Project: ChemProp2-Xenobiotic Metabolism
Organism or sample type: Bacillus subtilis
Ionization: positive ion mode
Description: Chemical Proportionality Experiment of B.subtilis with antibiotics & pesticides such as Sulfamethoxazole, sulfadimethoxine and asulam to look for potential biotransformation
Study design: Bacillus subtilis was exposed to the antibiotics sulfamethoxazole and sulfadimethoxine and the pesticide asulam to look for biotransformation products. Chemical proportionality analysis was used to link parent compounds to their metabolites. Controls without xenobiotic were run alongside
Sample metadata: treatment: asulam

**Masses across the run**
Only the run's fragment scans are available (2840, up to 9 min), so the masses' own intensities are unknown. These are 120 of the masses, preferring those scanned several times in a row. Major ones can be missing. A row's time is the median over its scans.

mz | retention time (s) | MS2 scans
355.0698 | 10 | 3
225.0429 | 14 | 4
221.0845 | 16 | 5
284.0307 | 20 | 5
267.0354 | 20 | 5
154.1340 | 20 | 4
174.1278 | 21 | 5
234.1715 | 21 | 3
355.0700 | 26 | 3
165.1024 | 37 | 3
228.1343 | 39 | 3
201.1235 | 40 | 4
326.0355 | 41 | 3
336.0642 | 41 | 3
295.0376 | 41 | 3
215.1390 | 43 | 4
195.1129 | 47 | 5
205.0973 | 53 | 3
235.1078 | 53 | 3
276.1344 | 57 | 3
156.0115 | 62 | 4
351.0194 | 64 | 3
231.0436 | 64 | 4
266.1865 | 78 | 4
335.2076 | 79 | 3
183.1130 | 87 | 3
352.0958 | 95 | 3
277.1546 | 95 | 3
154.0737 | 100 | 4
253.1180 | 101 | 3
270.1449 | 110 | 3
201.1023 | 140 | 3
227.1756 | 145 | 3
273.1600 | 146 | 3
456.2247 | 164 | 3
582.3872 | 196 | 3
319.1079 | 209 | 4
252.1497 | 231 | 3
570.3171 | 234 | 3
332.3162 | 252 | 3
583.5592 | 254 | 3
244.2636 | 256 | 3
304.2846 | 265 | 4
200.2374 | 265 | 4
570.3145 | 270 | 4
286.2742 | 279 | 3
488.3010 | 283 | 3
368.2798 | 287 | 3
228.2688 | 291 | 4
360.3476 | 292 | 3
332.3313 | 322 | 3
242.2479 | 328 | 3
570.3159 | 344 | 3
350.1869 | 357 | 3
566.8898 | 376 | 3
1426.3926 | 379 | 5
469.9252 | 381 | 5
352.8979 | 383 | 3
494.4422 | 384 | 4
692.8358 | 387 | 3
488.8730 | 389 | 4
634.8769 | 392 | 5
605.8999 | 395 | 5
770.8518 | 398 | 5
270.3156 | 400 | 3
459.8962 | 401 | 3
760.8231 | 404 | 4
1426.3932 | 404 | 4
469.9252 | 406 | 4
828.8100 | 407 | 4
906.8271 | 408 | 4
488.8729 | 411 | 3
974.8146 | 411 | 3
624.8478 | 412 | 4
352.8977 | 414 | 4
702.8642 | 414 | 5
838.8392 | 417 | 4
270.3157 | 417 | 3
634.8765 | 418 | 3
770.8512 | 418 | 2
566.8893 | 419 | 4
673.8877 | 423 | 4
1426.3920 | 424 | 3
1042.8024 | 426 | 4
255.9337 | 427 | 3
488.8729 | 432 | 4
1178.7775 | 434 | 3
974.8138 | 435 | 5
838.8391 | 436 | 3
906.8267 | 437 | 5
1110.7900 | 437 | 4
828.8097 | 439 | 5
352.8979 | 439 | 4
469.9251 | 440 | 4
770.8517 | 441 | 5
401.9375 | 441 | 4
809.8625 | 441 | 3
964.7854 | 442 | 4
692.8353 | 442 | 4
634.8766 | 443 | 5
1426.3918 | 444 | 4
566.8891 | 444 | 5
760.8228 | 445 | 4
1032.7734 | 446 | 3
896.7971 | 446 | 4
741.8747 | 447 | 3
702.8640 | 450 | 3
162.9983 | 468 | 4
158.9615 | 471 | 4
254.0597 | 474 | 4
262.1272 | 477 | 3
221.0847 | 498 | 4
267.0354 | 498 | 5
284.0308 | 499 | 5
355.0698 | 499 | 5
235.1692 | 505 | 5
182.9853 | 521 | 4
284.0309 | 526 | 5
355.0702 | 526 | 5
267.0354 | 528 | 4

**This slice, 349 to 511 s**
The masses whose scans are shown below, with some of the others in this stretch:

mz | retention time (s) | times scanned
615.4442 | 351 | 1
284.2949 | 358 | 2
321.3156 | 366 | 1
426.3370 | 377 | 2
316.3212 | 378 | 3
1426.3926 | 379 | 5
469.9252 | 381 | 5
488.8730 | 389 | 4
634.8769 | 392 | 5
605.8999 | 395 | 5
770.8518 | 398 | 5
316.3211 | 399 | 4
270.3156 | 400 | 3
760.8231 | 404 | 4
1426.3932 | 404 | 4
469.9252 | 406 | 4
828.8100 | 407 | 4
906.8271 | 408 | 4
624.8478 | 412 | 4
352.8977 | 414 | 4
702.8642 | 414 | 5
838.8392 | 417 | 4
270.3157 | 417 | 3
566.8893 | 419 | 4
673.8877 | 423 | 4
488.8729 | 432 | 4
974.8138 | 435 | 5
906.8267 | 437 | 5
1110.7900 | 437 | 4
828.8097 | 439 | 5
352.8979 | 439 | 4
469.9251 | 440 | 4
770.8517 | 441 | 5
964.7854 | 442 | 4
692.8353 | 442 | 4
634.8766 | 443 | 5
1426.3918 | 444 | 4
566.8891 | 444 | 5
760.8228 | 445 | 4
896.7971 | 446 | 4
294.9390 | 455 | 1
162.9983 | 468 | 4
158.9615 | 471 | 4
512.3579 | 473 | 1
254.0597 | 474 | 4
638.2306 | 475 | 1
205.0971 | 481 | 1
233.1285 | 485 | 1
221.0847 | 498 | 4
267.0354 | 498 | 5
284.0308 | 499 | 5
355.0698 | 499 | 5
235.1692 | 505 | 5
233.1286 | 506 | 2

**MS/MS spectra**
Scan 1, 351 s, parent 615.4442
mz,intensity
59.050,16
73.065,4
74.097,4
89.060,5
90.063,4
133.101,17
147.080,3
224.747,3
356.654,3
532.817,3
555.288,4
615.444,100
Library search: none. Formula: undetermined. Low-mass fragments fit 133.101 C10H13+, 89.060 C4H9O2+, 73.065 C4H9O+.

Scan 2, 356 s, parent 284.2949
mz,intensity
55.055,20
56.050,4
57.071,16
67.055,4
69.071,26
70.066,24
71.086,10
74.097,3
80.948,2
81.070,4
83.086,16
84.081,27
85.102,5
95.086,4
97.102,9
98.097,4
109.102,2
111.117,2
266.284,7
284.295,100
Likely formula C18H37NO ([M+H]+, ion C18H38NO+). Estimated probability 0.90.
Annotated peaks:
  284.295 precursor
  111.117 C8H15+
  109.102 C8H13+
  98.097 C6H12N+
  97.102 C7H13+
  95.086 C7H11+
  85.102 C6H13+
  84.081 C5H10N+
  83.086 C6H11+
  81.070 C6H9+
  74.097 C4H12N+
  71.086 C5H11+
  70.066 C4H8N+
  69.071 C5H9+
  67.055 C5H7+
  57.071 C4H9+
  56.050 C3H6N+
  55.055 C4H7+
Possible structures for C18H37NO [M+H]+ (probability):
  N-octadecylidenehydroxylamine, CCCCCCCCCCCCCCCCCC=NO: 18%
  none of these: 82%

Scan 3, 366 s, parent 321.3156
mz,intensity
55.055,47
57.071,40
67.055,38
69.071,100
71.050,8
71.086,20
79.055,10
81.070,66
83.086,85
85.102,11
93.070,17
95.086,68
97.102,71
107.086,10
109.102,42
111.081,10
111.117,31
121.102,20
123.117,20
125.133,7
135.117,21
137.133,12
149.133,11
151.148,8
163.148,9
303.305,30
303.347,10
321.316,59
Likely formula C22H42O2 ([M+H-H2O]+, ion C22H41O+). Estimated probability 0.86. Class: Fatty Acyls.
Annotated peaks:
  321.316 precursor
  303.305 C22H39+ (H2O lost)
  163.148 C12H19+
  151.148 C11H19+
  149.133 C11H17+
  137.133 C10H17+
  135.117 C10H15+
  125.133 C9H17+
  123.117 C9H15+
  121.102 C9H13+
  111.117 C8H15+
  111.081 C7H11O+
  109.102 C8H13+
  107.086 C8H11+
  97.102 C7H13+
  95.086 C7H11+
  93.070 C7H9+
  85.102 C6H13+
  83.086 C6H11+
  81.070 C6H9+
  79.055 C6H7+
  71.086 C5H11+
  71.050 C4H7O+
  69.071 C5H9+
  67.055 C5H7+
  57.071 C4H9+
  55.055 C4H7+

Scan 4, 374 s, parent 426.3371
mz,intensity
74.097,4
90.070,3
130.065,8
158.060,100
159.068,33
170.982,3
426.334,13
Composition C28H44NO2+; not identified further. Estimated probability 0.98.
Annotated peaks:
  426.334 precursor
  159.068 C10H9NO+•
  158.060 C10H8NO+
  130.065 C9H8N+

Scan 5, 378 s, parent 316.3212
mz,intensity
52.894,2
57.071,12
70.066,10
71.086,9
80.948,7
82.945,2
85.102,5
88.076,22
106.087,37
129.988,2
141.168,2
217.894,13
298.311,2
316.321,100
Composition C19H42NO2+; not identified further. Estimated probability 1.00.
Annotated peaks:
  316.321 precursor
  298.311 C19H40NO+ (H2O lost)
  85.102 C6H13+
  71.086 C5H11+
  57.071 C4H9+

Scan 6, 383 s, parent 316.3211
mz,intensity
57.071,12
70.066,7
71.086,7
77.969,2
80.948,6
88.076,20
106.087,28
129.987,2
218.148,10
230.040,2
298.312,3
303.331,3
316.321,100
Composition C19H42NO2+; not identified further. Estimated probability 1.00.
Annotated peaks:
  316.321 precursor
  71.086 C5H11+
  57.071 C4H9+

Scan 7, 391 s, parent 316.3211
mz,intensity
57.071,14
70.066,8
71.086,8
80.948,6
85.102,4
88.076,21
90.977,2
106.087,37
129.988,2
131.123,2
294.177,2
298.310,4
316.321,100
Composition C19H42NO2+; not identified further. Estimated probability 1.00.
Annotated peaks:
  316.321 precursor
  85.102 C6H13+
  71.086 C5H11+
  57.071 C4H9+

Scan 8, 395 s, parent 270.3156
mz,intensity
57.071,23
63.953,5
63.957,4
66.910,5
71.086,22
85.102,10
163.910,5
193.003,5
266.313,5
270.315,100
Composition C18H40N+; not identified further. A better scan would help confirm this. Estimated probability 0.98.
Annotated peaks:
  270.315 precursor
  85.102 C6H13+
  71.086 C5H11+
  57.071 C4H9+

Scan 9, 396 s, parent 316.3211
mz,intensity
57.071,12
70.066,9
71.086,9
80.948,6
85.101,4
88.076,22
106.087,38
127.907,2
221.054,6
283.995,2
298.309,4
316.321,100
Composition C19H42NO2+; not identified further. Estimated probability 1.00.
Annotated peaks:
  316.321 precursor
  85.101 C6H13+
  71.086 C5H11+
  57.071 C4H9+

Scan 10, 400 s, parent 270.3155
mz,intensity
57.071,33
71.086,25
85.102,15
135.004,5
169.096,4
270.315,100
Composition C18H40N+; not identified further. Estimated probability 1.00.
Annotated peaks:
  270.315 precursor
  85.102 C6H13+
  71.086 C5H11+
  57.071 C4H9+

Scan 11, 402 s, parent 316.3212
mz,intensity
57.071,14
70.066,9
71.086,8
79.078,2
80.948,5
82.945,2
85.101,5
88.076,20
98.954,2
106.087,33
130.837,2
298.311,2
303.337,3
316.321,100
Composition C19H42NO2+; not identified further. Estimated probability 1.00.
Annotated peaks:
  316.321 precursor
  298.311 C19H40NO+ (H2O lost)
  85.101 C6H13+
  71.086 C5H11+
  57.071 C4H9+

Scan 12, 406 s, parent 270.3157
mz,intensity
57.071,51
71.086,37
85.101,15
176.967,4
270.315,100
Composition C18H40N+; not identified further. Estimated probability 1.00.
Annotated peaks:
  270.315 precursor
  85.101 C6H13+
  71.086 C5H11+
  57.071 C4H9+

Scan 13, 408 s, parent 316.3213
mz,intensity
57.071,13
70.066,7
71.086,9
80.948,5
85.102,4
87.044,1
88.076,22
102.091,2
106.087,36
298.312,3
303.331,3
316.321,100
Composition C19H42NO2+; not identified further. Estimated probability 1.00.
Annotated peaks:
  316.321 precursor
  298.312 C19H40NO+ (H2O lost)
  85.102 C6H13+
  71.086 C5H11+
  57.071 C4H9+

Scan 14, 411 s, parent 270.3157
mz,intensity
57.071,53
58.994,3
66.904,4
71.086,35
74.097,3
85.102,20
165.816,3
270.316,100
Composition C18H40N+; not identified further. Estimated probability 1.00.
Annotated peaks:
  270.316 precursor
  85.102 C6H13+
  74.097 C4H12N+
  71.086 C5H11+
  57.071 C4H9+

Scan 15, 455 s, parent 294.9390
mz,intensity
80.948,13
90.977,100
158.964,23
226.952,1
Reads as salt cluster ion. Estimated probability 0.80.

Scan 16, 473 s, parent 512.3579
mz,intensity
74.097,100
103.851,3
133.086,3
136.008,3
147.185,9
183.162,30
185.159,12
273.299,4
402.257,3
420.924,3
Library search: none. Candidate ion formulas, none certain: C28H50NO7+, score 0.31. Low-mass fragments fit 74.097 C4H12N+.

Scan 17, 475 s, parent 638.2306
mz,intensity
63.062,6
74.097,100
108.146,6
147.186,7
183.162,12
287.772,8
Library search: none. Candidate ion formulas, none certain: C26H40NO17+, score 0.12. Low-mass fragments fit 74.097 C4H12N+.

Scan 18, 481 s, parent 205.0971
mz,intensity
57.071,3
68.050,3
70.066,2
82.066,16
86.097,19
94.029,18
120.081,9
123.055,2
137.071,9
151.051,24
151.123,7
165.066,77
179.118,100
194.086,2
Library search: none. Formula: undetermined. Low-mass fragments fit 137.071 C7H9N2O+, 120.081 C8H10N+, 94.029 C5H4NO+, 86.097 C5H12N+, 82.066 C5H8N+.

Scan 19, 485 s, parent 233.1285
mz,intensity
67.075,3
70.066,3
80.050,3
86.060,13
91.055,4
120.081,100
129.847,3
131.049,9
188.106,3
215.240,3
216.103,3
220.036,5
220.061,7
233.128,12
Likely formula C13H16N2O2 ([M+H]+, ion C13H17N2O2+). Estimated probability 0.86. Class: Carboxylic acids and derivatives.
Annotated peaks:
  233.128 precursor
  131.049 C9H7O+
  120.081 C8H10N+
  91.055 C7H7+
  86.060 C4H8NO+
Possible structures for C13H16N2O2 [M+H]+ (probability):
  NC(Cc1ccccc1)C(=O)N1CCCC1=O (in silico): 9%
  3-benzyl-1,6-dimethylpiperazine-2,5-dione, CC1C(=O)NC(Cc2ccccc2)C(=O)N1C: 4%
  none of these: 87%

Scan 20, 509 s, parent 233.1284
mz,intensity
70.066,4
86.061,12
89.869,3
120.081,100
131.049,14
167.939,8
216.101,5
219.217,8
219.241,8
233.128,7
Likely formula C13H16N2O2 ([M+H]+, ion C13H17N2O2+). Estimated probability 0.86.
Annotated peaks:
  233.128 precursor
  131.049 C9H7O+
  120.081 C8H10N+
  86.061 C4H8NO+
Possible structures for C13H16N2O2 [M+H]+ (probability):
  NC(Cc1ccccc1)C(=O)N1CCCC1=O (in silico): 9%
  3-benzyl-1,6-dimethylpiperazine-2,5-dione, CC1C(=O)NC(Cc2ccccc2)C(=O)N1C: 4%
  none of these: 87%

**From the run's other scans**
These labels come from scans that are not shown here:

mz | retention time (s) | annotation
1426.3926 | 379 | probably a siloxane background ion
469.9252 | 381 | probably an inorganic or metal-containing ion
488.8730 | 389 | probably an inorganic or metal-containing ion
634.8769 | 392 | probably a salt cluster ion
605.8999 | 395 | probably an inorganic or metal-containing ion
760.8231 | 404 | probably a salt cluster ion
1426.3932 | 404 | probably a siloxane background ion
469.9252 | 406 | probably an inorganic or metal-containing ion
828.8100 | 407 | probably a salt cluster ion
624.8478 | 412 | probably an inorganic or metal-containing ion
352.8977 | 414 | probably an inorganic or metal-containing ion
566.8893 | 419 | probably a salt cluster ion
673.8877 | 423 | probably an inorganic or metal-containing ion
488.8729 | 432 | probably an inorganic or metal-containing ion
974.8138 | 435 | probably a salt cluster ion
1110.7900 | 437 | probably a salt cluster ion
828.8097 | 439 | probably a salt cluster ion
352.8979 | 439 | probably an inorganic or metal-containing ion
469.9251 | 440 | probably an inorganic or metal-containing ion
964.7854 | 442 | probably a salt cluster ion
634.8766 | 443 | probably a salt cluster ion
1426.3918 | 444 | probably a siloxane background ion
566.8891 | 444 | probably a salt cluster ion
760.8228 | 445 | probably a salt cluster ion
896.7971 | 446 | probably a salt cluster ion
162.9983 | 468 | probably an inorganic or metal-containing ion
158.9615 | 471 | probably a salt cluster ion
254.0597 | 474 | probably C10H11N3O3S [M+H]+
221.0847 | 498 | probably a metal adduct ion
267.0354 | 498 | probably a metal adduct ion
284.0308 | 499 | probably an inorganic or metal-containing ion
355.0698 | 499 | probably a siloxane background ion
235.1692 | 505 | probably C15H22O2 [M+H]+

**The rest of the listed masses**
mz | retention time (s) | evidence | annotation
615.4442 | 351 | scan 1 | unknown
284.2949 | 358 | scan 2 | probably C18H37NO [M+H]+
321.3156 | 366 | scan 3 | probably C22H42O2 [M+H-H2O]+
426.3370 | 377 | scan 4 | C28H44NO2+
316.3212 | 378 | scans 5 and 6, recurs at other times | C19H42NO2+ (perhaps background, or a peak's tail)
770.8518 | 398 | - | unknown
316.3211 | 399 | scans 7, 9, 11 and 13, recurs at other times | C19H42NO2+ (perhaps background, or a peak's tail)
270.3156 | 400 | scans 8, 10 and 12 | probably C18H40N+
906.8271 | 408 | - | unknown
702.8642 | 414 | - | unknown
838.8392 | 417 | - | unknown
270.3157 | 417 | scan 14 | C18H40N+
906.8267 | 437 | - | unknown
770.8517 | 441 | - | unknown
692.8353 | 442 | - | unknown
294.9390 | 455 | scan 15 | probably a salt cluster ion
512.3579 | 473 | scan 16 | unknown
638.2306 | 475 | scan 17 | unknown
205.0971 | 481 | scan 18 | unknown
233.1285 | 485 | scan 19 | probably C13H16N2O2 [M+H]+
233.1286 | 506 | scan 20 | probably C13H16N2O2 [M+H]+